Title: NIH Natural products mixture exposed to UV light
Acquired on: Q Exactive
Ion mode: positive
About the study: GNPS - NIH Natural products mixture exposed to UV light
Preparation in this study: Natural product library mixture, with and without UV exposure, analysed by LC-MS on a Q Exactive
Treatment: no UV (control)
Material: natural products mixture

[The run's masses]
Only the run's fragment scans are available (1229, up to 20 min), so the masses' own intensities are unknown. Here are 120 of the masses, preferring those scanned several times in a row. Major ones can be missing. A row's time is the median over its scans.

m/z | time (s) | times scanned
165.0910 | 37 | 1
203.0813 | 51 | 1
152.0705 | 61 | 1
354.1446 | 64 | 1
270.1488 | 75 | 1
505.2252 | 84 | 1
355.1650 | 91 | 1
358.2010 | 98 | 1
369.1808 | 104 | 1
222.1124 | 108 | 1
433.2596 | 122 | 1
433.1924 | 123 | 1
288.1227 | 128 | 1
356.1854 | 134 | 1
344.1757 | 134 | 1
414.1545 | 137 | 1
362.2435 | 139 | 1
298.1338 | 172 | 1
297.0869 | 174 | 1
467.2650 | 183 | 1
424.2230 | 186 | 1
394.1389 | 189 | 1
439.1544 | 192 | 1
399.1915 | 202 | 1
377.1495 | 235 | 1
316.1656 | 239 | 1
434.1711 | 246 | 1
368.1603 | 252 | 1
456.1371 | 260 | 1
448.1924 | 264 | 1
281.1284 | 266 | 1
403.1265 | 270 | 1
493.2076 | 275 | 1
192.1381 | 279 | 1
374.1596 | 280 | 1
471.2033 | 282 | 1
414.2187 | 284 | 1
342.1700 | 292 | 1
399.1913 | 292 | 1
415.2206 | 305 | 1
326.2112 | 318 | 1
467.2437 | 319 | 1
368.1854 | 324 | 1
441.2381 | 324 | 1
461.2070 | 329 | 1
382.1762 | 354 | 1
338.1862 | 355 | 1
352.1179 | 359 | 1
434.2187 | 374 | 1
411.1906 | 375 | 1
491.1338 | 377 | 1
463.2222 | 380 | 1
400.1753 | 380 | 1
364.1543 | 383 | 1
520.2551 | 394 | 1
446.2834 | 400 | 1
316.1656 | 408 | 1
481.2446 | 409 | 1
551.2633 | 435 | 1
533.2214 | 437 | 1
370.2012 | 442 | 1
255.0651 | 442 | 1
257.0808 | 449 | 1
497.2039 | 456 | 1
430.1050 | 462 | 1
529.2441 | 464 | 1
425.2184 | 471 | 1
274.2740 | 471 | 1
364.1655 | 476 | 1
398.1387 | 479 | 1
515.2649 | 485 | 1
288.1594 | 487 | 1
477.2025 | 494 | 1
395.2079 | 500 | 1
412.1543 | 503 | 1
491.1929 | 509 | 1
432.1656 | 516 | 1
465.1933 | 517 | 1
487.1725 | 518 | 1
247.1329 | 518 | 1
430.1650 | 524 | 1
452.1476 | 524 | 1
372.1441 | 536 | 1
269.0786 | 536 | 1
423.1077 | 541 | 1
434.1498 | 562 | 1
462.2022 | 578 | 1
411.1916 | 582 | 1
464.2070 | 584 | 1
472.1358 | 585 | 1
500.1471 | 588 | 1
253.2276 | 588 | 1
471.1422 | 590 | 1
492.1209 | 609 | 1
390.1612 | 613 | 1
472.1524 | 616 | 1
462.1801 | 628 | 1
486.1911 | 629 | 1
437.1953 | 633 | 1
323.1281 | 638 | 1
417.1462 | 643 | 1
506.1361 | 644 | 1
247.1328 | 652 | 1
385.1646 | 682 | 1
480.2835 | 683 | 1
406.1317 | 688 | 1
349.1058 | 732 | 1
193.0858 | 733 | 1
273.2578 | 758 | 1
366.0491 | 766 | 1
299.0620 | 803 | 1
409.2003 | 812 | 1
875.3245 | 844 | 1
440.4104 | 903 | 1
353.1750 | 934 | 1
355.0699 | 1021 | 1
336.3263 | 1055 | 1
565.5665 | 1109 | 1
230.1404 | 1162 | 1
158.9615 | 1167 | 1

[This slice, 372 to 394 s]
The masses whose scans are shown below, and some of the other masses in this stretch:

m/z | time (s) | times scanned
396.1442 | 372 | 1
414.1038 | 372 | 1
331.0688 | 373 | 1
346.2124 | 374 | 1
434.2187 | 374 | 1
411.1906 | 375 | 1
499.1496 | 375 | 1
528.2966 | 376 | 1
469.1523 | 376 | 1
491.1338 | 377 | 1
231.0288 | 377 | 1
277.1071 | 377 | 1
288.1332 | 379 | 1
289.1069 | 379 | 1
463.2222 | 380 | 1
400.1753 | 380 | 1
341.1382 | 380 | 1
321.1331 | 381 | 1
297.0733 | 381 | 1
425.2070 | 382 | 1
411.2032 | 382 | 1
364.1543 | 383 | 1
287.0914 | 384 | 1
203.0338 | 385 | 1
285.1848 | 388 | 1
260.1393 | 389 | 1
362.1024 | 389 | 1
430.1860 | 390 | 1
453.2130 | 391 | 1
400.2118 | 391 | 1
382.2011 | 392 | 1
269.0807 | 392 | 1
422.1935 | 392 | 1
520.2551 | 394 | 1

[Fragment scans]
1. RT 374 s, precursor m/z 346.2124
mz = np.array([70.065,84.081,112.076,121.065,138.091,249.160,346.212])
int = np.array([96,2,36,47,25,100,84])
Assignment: Ion C19H28N3O3+, likely [M+H]+ of C19H27N3O3; structure open. Confidence 1.00. Class: Carboxylic acids and derivatives.
Chance of each structure for C19H27N3O3 [M+H]+:
COc1ccccc1CNC(=O)C1CCN(C(=O)C2CCCN2)CC1 (in silico): 15%
something else: 85%
Peaks:
70.065 = C4H8N+
112.076 = C6H10NO+
121.065 = C8H9O+
138.091 = C8H12NO+
249.160 = C14H21N2O2+ loss of C5H7NO
346.212 = C19H28N3O3+ (precursor)

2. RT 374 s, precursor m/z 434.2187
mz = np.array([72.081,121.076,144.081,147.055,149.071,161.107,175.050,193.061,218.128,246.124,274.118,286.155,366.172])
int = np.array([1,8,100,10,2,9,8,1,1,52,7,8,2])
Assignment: Level 3: C24H27N5O3 | [M+H]+ | CC(C)C(NC(=O)N1CC(=O)Nc2ccccc21)C(=O)NCCc1c[nH]c2ccccc12 or isomer. Class: Organic acids and derivatives / Carboxylic acids and derivatives.
Peaks:
121.076 = C7H9N2+
144.081 = C10H10N+
147.055 = C8H7N2O+
149.071 = C8H9N2O+
161.107 = C10H13N2+
175.050 = C9H7N2O2+
218.128 = C12H16N3O+
246.124 = C13H16N3O2+

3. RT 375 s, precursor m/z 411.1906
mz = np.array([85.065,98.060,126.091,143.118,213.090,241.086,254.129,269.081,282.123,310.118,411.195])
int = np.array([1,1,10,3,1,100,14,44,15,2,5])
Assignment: Ion formula probably C23H27N2O5+. Confidence 0.54.
Peaks:
126.091 = C7H12NO+
241.086 = C15H13O3+
269.081 = C16H13O4+
411.195 = C23H27N2O5+ (precursor)

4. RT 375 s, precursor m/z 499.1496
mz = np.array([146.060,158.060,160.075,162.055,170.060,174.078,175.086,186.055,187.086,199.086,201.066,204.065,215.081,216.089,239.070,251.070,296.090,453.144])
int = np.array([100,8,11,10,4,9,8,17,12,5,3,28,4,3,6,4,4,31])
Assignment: Putatively EiM07-29406 (C28H22N2O7, [M+H]+): O=C(COc1ccc2c(-c3ccccc3)cc(=O)oc2c1)NC(Cc1c[nH]c2ccc(O)cc12)C(=O)O. Class: Phenylpropanoids and polyketides > Neoflavonoids.
Peaks:
146.060 = C9H8NO+ (piece *Cc1c[nH]c2ccc(O)cc12)
158.060 = C10H8NO+
160.075 = C10H10NO+
162.055 = C9H8NO2+
170.060 = C11H8NO+
175.086 = C10H11N2O+
186.055 = C11H8NO2+
187.086 = C11H11N2O+
199.086 = C12H11N2O+
201.066 = C11H9N2O2+
204.065 = C11H10NO3+ (piece *C(Cc1c[nH]c2ccc(O)cc12)C(=O)O)
215.081 = C12H11N2O2+
239.070 = C15H11O3+ (piece *Oc1ccc2c(-c3ccccc3)cc(=O)oc2c1)
251.070 = C16H11O3+ (piece *COc1ccc2c(-c3ccccc3)cc(=O)oc2c1)
453.144 = C27H21N2O5+ loss of CH2O2

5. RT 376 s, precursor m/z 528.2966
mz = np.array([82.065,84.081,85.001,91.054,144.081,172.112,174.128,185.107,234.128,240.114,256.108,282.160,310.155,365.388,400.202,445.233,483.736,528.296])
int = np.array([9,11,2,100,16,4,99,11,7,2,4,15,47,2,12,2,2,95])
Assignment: [M+H]+ of C31H37N5O3; probably CC(C)C(C(=O)NC1CCN(Cc2ccccc2)CC1)N1C(=O)N2CCc3c([nH]c4ccccc34)C2(C)C1=O or a near isomer. Confidence 0.76. Class: Carboxylic acids and derivatives.
Peaks:
82.065 = C5H8N+
84.081 = C5H10N+
91.054 = C7H7+
144.081 = C10H10N+
172.112 = C12H14N+
174.128 = C12H16N+
185.107 = C12H13N2+
234.128 = C17H16N+
256.108 = C14H14N3O2+
282.160 = C17H20N3O+
310.155 = C18H20N3O2+
400.202 = C25H26N3O2+
528.296 = C31H38N5O3+ (precursor)

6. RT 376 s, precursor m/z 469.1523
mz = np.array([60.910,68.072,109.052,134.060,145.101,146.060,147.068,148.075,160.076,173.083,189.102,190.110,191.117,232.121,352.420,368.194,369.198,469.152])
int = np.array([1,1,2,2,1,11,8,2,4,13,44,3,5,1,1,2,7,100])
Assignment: Level 3: C25H25ClN2O5 | [M+H]+ | CCCc1cc(=O)oc2cc(OCC(=O)N3CC4CC(C3)c3cccc(=O)n3C4)c(Cl)cc12 or isomer. Class: Lupin alkaloids.
Peaks:
109.052 = C3H10ClN2+
134.060 = C8H8NO+
146.060 = C9H8NO+
147.068 = C6H12ClN2+
148.075 = C9H10NO+
160.076 = C10H10NO+
173.083 = C8H14ClN2+
189.102 = C11H13N2O+
191.117 = C11H15N2O+
469.152 = C25H26ClN2O5+ (precursor)

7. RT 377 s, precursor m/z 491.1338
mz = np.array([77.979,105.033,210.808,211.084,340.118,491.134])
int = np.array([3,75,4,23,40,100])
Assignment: Elutes with scan 6, and together they fit one molecule, C25H25ClN2O5, as [M+H]+ there and [M+Na]+ here. [M+Na]+ of C25H25ClN2O5, probably CCCc1cc(=O)oc2cc(OCC(=O)N3CC4CC(C3)c3cccc(=O)n3C4)c(Cl)cc12. Confidence 0.71. Class: Lupin alkaloids. Another ion of the same compound would help confirm this.
Peaks:
105.033 = C7H5O+
340.118 = C19H18NO5+
491.134 = C25H25ClN2NaO5+ (precursor)

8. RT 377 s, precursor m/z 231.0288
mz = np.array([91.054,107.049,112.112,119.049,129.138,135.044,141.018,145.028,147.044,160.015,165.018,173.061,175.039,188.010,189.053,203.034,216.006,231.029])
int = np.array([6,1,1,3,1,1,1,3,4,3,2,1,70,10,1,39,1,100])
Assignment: Ion formula C12H7O5+; adduct and structure open. Confidence 1.00.
Peaks:
147.044 = C9H7O2+ loss of C3O3
175.039 = C10H7O3+ loss of C2O2
203.034 = C11H7O4+ loss of CO
231.029 = C12H7O5+ (precursor)

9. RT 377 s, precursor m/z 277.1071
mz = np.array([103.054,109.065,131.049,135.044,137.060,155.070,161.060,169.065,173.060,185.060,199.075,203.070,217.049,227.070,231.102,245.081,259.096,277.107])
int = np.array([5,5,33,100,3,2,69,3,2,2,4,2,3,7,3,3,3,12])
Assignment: 7,8-dihydromethysticin, C15H16O5, [M+H]+, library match (level 2). SMILES COC1=CC(=O)OC(CCc2ccc3c(c2)OCO3)C1. Compound class: Phenylpropanoids and polyketides > Kavalactones.
Peaks:
103.054 = C8H7+
109.065 = C7H9O+
131.049 = C9H7O+
135.044 = C8H7O2+ methylenedioxybenzyl or methoxybenzoyl
137.060 = C8H9O2+ (piece *Cc1ccc2c(c1)OCO2)
155.070 = C8H11O3+ (piece *CCC1CC(OC)=CC(=O)O1)
161.060 = C10H9O2+
169.065 = C12H9O+
173.060 = C11H9O2+
185.060 = C12H9O2+ loss of C3H8O3
199.075 = C13H11O2+ loss of C2H6O3
203.070 = C12H11O3+ loss of C3H6O2
217.049 = C12H9O4+ loss of C3H8O
227.070 = C14H11O3+
231.102 = C14H15O3+ loss of CH2O2
245.081 = C14H13O4+ loss of CH4O
259.096 = C15H15O4+ loss of H2O
277.107 = C15H17O5+ (precursor)

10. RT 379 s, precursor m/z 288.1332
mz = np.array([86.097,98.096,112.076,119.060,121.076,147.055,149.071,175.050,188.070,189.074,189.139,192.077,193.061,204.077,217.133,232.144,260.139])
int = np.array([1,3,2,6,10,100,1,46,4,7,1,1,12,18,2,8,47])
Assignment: Mass differences fit CO to 260.139. Small ions: 121.076 C7H9N2+, 119.060 C7H7N2+. No formula scored well. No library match.

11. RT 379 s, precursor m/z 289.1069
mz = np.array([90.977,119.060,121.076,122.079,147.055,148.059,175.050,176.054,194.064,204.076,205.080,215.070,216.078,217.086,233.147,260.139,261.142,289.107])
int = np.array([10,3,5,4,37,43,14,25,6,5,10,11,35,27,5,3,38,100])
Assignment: Small ions: 121.076 C7H9N2+, 119.060 C7H7N2+. No formula scored well. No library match.

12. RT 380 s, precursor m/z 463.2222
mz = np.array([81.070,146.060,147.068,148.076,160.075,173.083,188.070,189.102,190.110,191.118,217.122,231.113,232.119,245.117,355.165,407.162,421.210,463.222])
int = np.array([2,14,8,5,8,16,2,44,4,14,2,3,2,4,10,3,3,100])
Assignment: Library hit: CCCCc1cc(=O)oc2cc(C)cc(OCC(=O)N3CC4CC(C3)c3cccc(=O)n3C4)c12; C27H30N2O5; [M+H]+. Alternative with the same formula: CCCCc1cc(=O)oc2c(C)c(OCC(=O)N3CC4CC(C3)c3cccc(=O)n3C4)ccc12. Compound class: Lupin alkaloids.
Peaks:
146.060 = C9H8NO+
147.068 = C9H9NO+•
148.076 = C9H10NO+
160.075 = C10H10NO+
173.083 = C11H11NO+•
188.070 = C11H10NO2+
189.102 = C11H13N2O+
191.118 = C11H15N2O+
217.122 = C14H17O2+
231.113 = C13H15N2O2+
245.117 = C15H17O3+
355.165 = C20H23N2O4+
463.222 = C27H31N2O5+ (precursor)

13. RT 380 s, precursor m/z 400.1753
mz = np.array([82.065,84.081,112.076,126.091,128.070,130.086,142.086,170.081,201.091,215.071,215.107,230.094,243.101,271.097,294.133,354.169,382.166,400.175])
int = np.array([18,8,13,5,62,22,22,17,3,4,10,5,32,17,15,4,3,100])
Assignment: [M+H]+ of C22H25NO6; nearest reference Cc1c(OCC(=O)N2CCC(C(=O)O)CC2)ccc2c3c(c(=O)oc12)CCCC3, or a close isomer. Belongs to Coumarins and derivatives.
Peaks:
112.076 = C6H10NO+
126.091 = C7H12NO+
128.070 = C6H10NO2+
130.086 = C6H12NO2+
142.086 = C7H12NO2+
170.081 = C8H12NO3+
201.091 = C13H13O2+
215.071 = C13H11O3+
215.107 = C14H15O2+
243.101 = C15H15O3+
271.097 = C16H15O4+
354.169 = C21H24NO4+ loss of CH2O2
400.175 = C22H26NO6+ (precursor)

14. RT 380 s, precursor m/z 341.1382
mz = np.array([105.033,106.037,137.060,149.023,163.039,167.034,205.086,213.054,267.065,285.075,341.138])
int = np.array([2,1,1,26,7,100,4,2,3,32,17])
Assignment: Ion formula C20H21O5+; adduct and structure open. Confidence 1.00.
Peaks:
149.023 = C8H5O3+
163.039 = C9H7O3+
167.034 = C8H7O4+
285.075 = C16H13O5+ loss of C4H8
341.138 = C20H21O5+ (precursor)

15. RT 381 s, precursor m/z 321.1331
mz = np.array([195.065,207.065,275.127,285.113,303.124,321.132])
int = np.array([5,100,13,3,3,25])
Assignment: Ion C17H21O6+, likely [M+H]+ of C17H20O6; structure open. Confidence 0.87.
Chance of each structure for C17H20O6 [M+H]+:
mycophenolic acid, COc1c(C)c2c(c(O)c1CC=C(C)CCC(=O)O)C(=O)OC2: 19%
COc1c(C)c2c(c(O)c1CCC1(C)CCC(=O)O1)C(=O)OC2: 4%
COc1c(C)c2c(c(O)c1CC=C(C)CCC(=O)O)CC(=O)O2: 4%
something else: 73%
Peaks:
195.065 = C10H11O4+
207.065 = C11H11O4+
275.127 = C16H19O4+ loss of CH2O2
321.132 = C17H21O6+ (precursor)

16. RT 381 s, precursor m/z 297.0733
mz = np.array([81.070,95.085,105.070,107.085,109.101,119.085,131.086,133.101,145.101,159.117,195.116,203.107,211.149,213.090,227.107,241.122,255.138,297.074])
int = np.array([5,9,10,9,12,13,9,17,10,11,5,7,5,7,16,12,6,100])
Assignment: Ion formula probably C15H14NaO5+.

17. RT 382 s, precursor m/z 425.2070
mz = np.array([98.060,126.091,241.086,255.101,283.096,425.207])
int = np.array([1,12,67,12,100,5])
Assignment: [M+H]+ of C24H28N2O5; probably Cc1coc2c(C)c3oc(=O)c(CCC(=O)NCCCN4CCCC4=O)c(C)c3cc12 or a near isomer. Confidence 0.78. Class: Coumarins and derivatives.
Peaks:
126.091 = C7H12NO+
241.086 = C15H13O3+
255.101 = C16H15O3+
283.096 = C17H15O4+
425.207 = C24H29N2O5+ (precursor)

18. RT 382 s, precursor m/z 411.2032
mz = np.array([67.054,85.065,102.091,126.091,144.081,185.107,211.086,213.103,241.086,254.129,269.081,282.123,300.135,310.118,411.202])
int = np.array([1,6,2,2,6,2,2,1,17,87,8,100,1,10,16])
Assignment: Level 3: C22H26N4O4 | [M+H]+ | CC(C(=O)NCC1CCCO1)N1C(=O)N2CCc3c([nH]c4ccccc34)C2(C)C1=O or isomer. Compound class: Carboxylic acids and derivatives.
Peaks:
102.091 = C5H12NO+
144.081 = C10H10N+
185.107 = C12H13N2+
211.086 = C13H11N2O+
213.103 = C13H13N2O+
254.129 = C15H16N3O+
282.123 = C16H16N3O2+
310.118 = C17H16N3O3+
411.202 = C22H27N4O4+ (precursor)

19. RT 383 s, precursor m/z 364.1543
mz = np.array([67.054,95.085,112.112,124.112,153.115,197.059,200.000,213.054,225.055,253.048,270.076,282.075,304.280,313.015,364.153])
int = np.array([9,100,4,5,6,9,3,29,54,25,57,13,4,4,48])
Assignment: Precursor ion composition C22H22NO4+; no structure assigned.
Peaks:
67.054 = C5H7+
95.085 = C7H11+
112.112 = C7H14N+
124.112 = C8H14N+
197.059 = C13H9O2+
213.054 = C13H9O3+
225.055 = C14H9O3+
270.076 = C15H12NO4+ loss of C7H10
282.075 = C16H12NO4+ loss of C6H10
364.153 = C22H22NO4+ (precursor)

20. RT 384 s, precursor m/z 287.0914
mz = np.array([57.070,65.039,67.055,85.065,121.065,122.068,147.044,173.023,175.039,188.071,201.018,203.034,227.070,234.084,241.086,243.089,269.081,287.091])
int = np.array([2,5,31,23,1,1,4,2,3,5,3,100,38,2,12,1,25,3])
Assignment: Ion C16H15O5+, likely [M+H]+ of C16H14O5; structure open. Confidence 0.93. Class: Coumarins and derivatives.
Chance of each structure:
Heraclenin, CC1(C)OC1COc1c2occc2cc2ccc(=O)oc12 as [M+H]+: 27%
HY-N3480, C=C(C)C(O)COc1c2occc2cc2ccc(=O)oc12 as [M+H]+: 7%
Heraclenol, CC(C)(O)C(O)COc1c2occc2cc2ccc(=O)oc12 as [M+H-H2O]+: 5%
something else: 61%
Peaks:
65.039 = C5H5+
67.055 = C5H7+
85.065 = C5H9O+
147.044 = C9H7O2+
203.034 = C11H7O4+ loss of C5H8O
227.070 = C14H11O3+ loss of C2H4O2
241.086 = C15H13O3+ loss of CH2O2
269.081 = C16H13O4+ loss of H2O
287.091 = C16H15O5+ (precursor)

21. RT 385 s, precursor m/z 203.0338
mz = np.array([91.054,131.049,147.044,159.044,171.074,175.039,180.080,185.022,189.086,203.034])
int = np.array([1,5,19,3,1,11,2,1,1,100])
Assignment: Ion formula C11H7O4+; adduct and structure open. Confidence 0.99. Class: Coumarins and derivatives.
Peaks:
131.049 = C9H7O+ loss of C2O3
147.044 = C9H7O2+ loss of C2O2
159.044 = C10H7O2+ loss of CO2
175.039 = C10H7O3+ loss of CO
203.034 = C11H7O4+ (precursor)

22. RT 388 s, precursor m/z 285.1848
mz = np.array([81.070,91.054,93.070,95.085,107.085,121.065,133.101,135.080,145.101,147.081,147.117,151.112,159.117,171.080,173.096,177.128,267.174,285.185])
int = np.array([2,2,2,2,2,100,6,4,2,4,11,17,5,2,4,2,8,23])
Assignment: [M+H]+ of Androsta-1,4-Dien-3,17-Dione (C19H24O2); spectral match. CC12C=CC(=O)C=C1CCC1C2CCC2(C)C(=O)CCC12. Compound class: Lipids and lipid-like molecules > Steroids and steroid derivatives.
Peaks:
81.070 = C6H9+
91.054 = C7H7+
93.070 = C7H9+
95.085 = C7H11+
107.085 = C8H11+
121.065 = C8H9O+
133.101 = C10H13+
135.080 = C9H11O+
145.101 = C11H13+
147.081 = C10H11O+
147.117 = C11H15+
151.112 = C10H15O+
159.117 = C12H15+
171.080 = C12H11O+
173.096 = C12H13O+
267.174 = C19H23O+ loss of H2O
285.185 = C19H25O2+ (precursor)

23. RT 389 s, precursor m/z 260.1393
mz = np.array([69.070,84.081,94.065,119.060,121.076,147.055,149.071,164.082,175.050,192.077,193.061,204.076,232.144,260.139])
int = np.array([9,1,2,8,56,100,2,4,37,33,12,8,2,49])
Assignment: Ion formula C14H18N3O2+; adduct and structure open. Confidence 1.00.
Peaks:
69.070 = C5H9+
119.060 = C7H7N2+
121.076 = C7H9N2+
147.055 = C8H7N2O+
164.082 = C8H10N3O+ loss of C6H8O
175.050 = C9H7N2O2+ loss of C5H11N
192.077 = C9H10N3O2+ loss of C5H8
204.076 = C10H10N3O2+ loss of C4H8
260.139 = C14H18N3O2+ (precursor)

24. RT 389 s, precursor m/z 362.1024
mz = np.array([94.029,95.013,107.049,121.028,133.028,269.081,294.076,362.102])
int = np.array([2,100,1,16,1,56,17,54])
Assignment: [M+H]+ of C21H15NO5; a weak lead is COc1ccc(-c2c(NC(=O)c3ccco3)oc3ccccc3c2=O)cc1 or something close to it. Confidence 0.51. Class: Isoflavonoids.
Peaks:
95.013 = C5H3O2+
121.028 = C7H5O2+
269.081 = C16H13O4+ loss of C5H3NO
294.076 = C17H12NO4+ loss of C4H4O
362.102 = C21H16NO5+ (precursor)

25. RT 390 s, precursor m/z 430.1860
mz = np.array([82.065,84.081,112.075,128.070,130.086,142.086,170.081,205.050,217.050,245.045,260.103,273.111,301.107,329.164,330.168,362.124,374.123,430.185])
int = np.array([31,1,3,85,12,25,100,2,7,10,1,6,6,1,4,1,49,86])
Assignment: [M+H]+ of C23H27NO7; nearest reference Cc1cc(=O)oc2c3c(cc(OCC(=O)N4CCC(C(=O)O)CC4)c12)OC(C)(C)CC3, or a close isomer. Class: Phenylpropanoids and polyketides > Coumarins and derivatives.
Peaks:
112.075 = C6H10NO+
128.070 = C6H10NO2+
130.086 = C6H12NO2+
142.086 = C7H12NO2+
170.081 = C8H12NO3+
205.050 = C11H9O4+
217.050 = C12H9O4+
245.045 = C13H9O5+
273.111 = C16H17O4+
301.107 = C17H17O5+
374.123 = C19H20NO7+ loss of C4H8
430.185 = C23H28NO7+ (precursor)

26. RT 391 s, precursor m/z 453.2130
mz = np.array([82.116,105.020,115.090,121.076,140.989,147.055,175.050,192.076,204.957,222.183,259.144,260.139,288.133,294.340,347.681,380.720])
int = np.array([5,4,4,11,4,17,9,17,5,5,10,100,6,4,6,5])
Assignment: [M+H]+ of C24H28N4O5; probably CC(C)CC(NC(=O)N1CC(=O)Nc2ccccc21)C(=O)NC(Cc1ccccc1)C(=O)O or a near isomer. Confidence 0.75. Class: Carboxylic acids and derivatives.
Chance of each structure for C24H28N4O5 [M+H]+:
CC(C)CC(NC(=O)N1CC(=O)Nc2ccccc21)C(=O)NC(Cc1ccccc1)C(=O)O: 27%
CCC(C)C(NC(=O)N1CC(=O)Nc2ccccc21)C(=O)NC(Cc1ccccc1)C(=O)O: 6%
something else: 67%
Peaks:
105.020 = C4HN4+
121.076 = C7H9N2+
147.055 = C8H7N2O+
175.050 = C9H7N2O2+
192.076 = C9H10N3O2+
259.144 = C15H19N2O2+
260.139 = C14H18N3O2+
288.133 = C15H18N3O3+

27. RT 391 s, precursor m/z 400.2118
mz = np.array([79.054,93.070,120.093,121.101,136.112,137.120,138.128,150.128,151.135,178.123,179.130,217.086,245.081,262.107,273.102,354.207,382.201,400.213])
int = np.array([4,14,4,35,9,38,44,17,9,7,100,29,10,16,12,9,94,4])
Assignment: Level 3: C23H29NO5 | [M+H]+ | CCc1cc(=O)oc2c(C)c(OCC(=O)N3CCC4(O)CCCCC4C3)ccc12 or isomer The isomer Cc1c(C)c2ccc(OCC(=O)N3CCC4(O)CCCCC4C3)c(C)c2oc1=O fits about as well. Class: Phenylpropanoids and polyketides / Coumarins and derivatives.
Peaks:
121.101 = C9H13+
136.112 = C9H14N+
138.128 = C9H16N+
150.128 = C10H16N+
178.123 = C11H16NO+
179.130 = C11H17NO+•
217.086 = C13H13O3+
245.081 = C14H13O4+
262.107 = C14H16NO4+
354.207 = C22H28NO3+ loss of CH2O2
382.201 = C23H28NO4+ loss of H2O
400.213 = C23H30NO5+ (precursor)

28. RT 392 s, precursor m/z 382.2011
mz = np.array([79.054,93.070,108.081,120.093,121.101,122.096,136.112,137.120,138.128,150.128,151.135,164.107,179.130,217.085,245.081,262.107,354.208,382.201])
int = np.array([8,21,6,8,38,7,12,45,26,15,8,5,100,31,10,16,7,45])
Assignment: Elutes with scan 27, and together they fit one molecule, C23H29NO5, as [M+H]+ there and [M+H-H2O]+ here. The ion is then C23H28NO4+.
Peaks:
79.054 = C6H7+
93.070 = C7H9+
108.081 = C7H10N+
121.101 = C9H13+
122.096 = C8H12N+
136.112 = C9H14N+
138.128 = C9H16N+
150.128 = C10H16N+
164.107 = C10H14NO+
179.130 = C11H17NO+•
217.085 = C13H13O3+
245.081 = C14H13O4+
262.107 = C14H16NO4+
382.201 = C23H28NO4+ (precursor)

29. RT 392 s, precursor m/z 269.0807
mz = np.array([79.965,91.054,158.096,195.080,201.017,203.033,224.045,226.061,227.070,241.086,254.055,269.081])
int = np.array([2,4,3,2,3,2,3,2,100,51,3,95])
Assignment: Ion formula C16H13O4+; adduct and structure open. Confidence 0.99. Class: Coumarins and derivatives.
Peaks:
91.054 = C7H7+
227.070 = C14H11O3+ loss of C2H2O
241.086 = C15H13O3+ loss of CO
269.081 = C16H13O4+ (precursor)

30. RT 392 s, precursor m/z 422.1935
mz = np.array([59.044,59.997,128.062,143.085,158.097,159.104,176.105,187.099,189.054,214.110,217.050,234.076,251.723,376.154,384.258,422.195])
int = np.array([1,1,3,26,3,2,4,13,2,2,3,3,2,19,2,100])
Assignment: Appears at about the same time as scan 27, and the two masses fit one molecule, C23H29NO5, as [M+H]+ there and [M+Na]+ here. [M+Na]+ of C23H29NO5; probably CCc1cc(=O)oc2c(C)c(OCC(=O)N3CCC4(O)CCCCC4C3)ccc12 or a near isomer. Confidence 0.80. Class: Coumarins and derivatives. Another ion of the same compound would help confirm this.
Peaks:
128.062 = C10H8+•
143.085 = C11H11+
158.097 = C11H12N+
176.105 = C9H15NNaO+
187.099 = C12H13NO+•
189.054 = C11H9O3+
217.050 = C12H9O4+
234.076 = C12H12NO4+
422.195 = C23H29NNaO5+ (precursor)

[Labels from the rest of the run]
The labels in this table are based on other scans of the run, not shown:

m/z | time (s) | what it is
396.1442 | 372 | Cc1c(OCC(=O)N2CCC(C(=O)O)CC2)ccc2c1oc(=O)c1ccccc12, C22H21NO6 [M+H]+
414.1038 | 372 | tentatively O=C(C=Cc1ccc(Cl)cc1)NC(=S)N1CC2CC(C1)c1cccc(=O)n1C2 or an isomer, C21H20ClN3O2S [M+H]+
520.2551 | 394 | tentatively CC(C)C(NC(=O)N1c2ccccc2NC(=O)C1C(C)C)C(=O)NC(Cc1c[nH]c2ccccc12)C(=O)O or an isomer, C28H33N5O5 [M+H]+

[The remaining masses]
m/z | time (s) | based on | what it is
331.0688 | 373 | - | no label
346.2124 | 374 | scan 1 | probably C19H27N3O3 [M+H]+
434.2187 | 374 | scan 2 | tentatively CC(C)C(NC(=O)N1CC(=O)Nc2ccccc21)C(=O)NCCc1c[nH]c2ccccc12 or an isomer, C24H27N5O3 [M+H]+
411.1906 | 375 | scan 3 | tentatively C23H27N2O5+
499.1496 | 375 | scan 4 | putatively EiM07-29406, C28H22N2O7 [M+H]+
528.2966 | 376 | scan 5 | likely CC(C)C(C(=O)NC1CCN(Cc2ccccc2)CC1)N1C(=O)N2CCc3c([nH]c4ccccc34)C2(C)C1=O or an isomer, C31H37N5O3 [M+H]+
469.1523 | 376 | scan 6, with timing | probably [M+H]+ of the molecule that gives 491.1338 (C25H25ClN2O5)
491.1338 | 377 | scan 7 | likely CCCc1cc(=O)oc2cc(OCC(=O)N3CC4CC(C3)c3cccc(=O)n3C4)c(Cl)cc12, C25H25ClN2O5 [M+Na]+
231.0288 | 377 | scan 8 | C12H7O5+
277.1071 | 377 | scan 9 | putatively 7,8-dihydromethysticin, C15H16O5 [M+H]+
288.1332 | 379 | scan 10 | no label
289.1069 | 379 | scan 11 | no label
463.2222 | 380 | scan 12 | putatively CCCCc1cc(=O)oc2cc(C)cc(OCC(=O)N3CC4CC(C3)c3cccc(=O)n3C4)c12 or an isomer, C27H30N2O5 [M+H]+
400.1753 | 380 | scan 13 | tentatively Cc1c(OCC(=O)N2CCC(C(=O)O)CC2)ccc2c3c(c(=O)oc12)CCCC3 or an isomer, C22H25NO6 [M+H]+
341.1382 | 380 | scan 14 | C20H21O5+
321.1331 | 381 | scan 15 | probably C17H20O6 [M+H]+
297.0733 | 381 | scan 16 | tentatively C15H14NaO5+
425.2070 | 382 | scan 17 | likely Cc1coc2c(C)c3oc(=O)c(CCC(=O)NCCCN4CCCC4=O)c(C)c3cc12 or an isomer, C24H28N2O5 [M+H]+
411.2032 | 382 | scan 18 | tentatively CC(C(=O)NCC1CCCO1)N1C(=O)N2CCc3c([nH]c4ccccc34)C2(C)C1=O or an isomer, C22H26N4O4 [M+H]+
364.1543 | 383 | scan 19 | C22H22NO4+
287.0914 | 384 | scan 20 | probably C16H14O5 [M+H]+
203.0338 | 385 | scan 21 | C11H7O4+
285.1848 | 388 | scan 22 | putatively Androsta-1,4-Dien-3,17-Dione, C19H24O2 [M+H]+
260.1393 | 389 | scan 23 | C14H18N3O2+
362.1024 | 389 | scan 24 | tentatively COc1ccc(-c2c(NC(=O)c3ccco3)oc3ccccc3c2=O)cc1 or an isomer, C21H15NO5 [M+H]+
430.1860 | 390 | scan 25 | tentatively Cc1cc(=O)oc2c3c(cc(OCC(=O)N4CCC(C(=O)O)CC4)c12)OC(C)(C)CC3 or an isomer, C23H27NO7 [M+H]+
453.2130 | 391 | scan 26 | likely CC(C)CC(NC(=O)N1CC(=O)Nc2ccccc21)C(=O)NC(Cc1ccccc1)C(=O)O or an isomer, C24H28N4O5 [M+H]+
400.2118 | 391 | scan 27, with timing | probably [M+H]+ of the molecule that gives 422.1935 (C23H29NO5)
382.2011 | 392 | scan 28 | C23H28NO4+
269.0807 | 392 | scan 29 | C16H13O4+
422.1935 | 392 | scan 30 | likely CCc1cc(=O)oc2c(C)c(OCC(=O)N3CCC4(O)CCCCC4C3)ccc12 or an isomer, C23H29NO5 [M+Na]+

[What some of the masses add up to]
- At 377 s, 2 masses probably come from one molecule, likely CCCc1cc(=O)oc2cc(OCC(=O)N3CC4CC(C3)c3cccc(=O)n3C4)c(Cl)cc12 (C25H25ClN2O5): 491.1338 [M+Na]+ and 469.1523 [M+H]+.
- At 392 s, 2 masses probably come from one molecule, likely CCc1cc(=O)oc2c(C)c(OCC(=O)N3CCC4(O)CCCCC4C3)ccc12 or an isomer (C23H29NO5): 422.1935 [M+Na]+ and 400.2118 [M+H]+.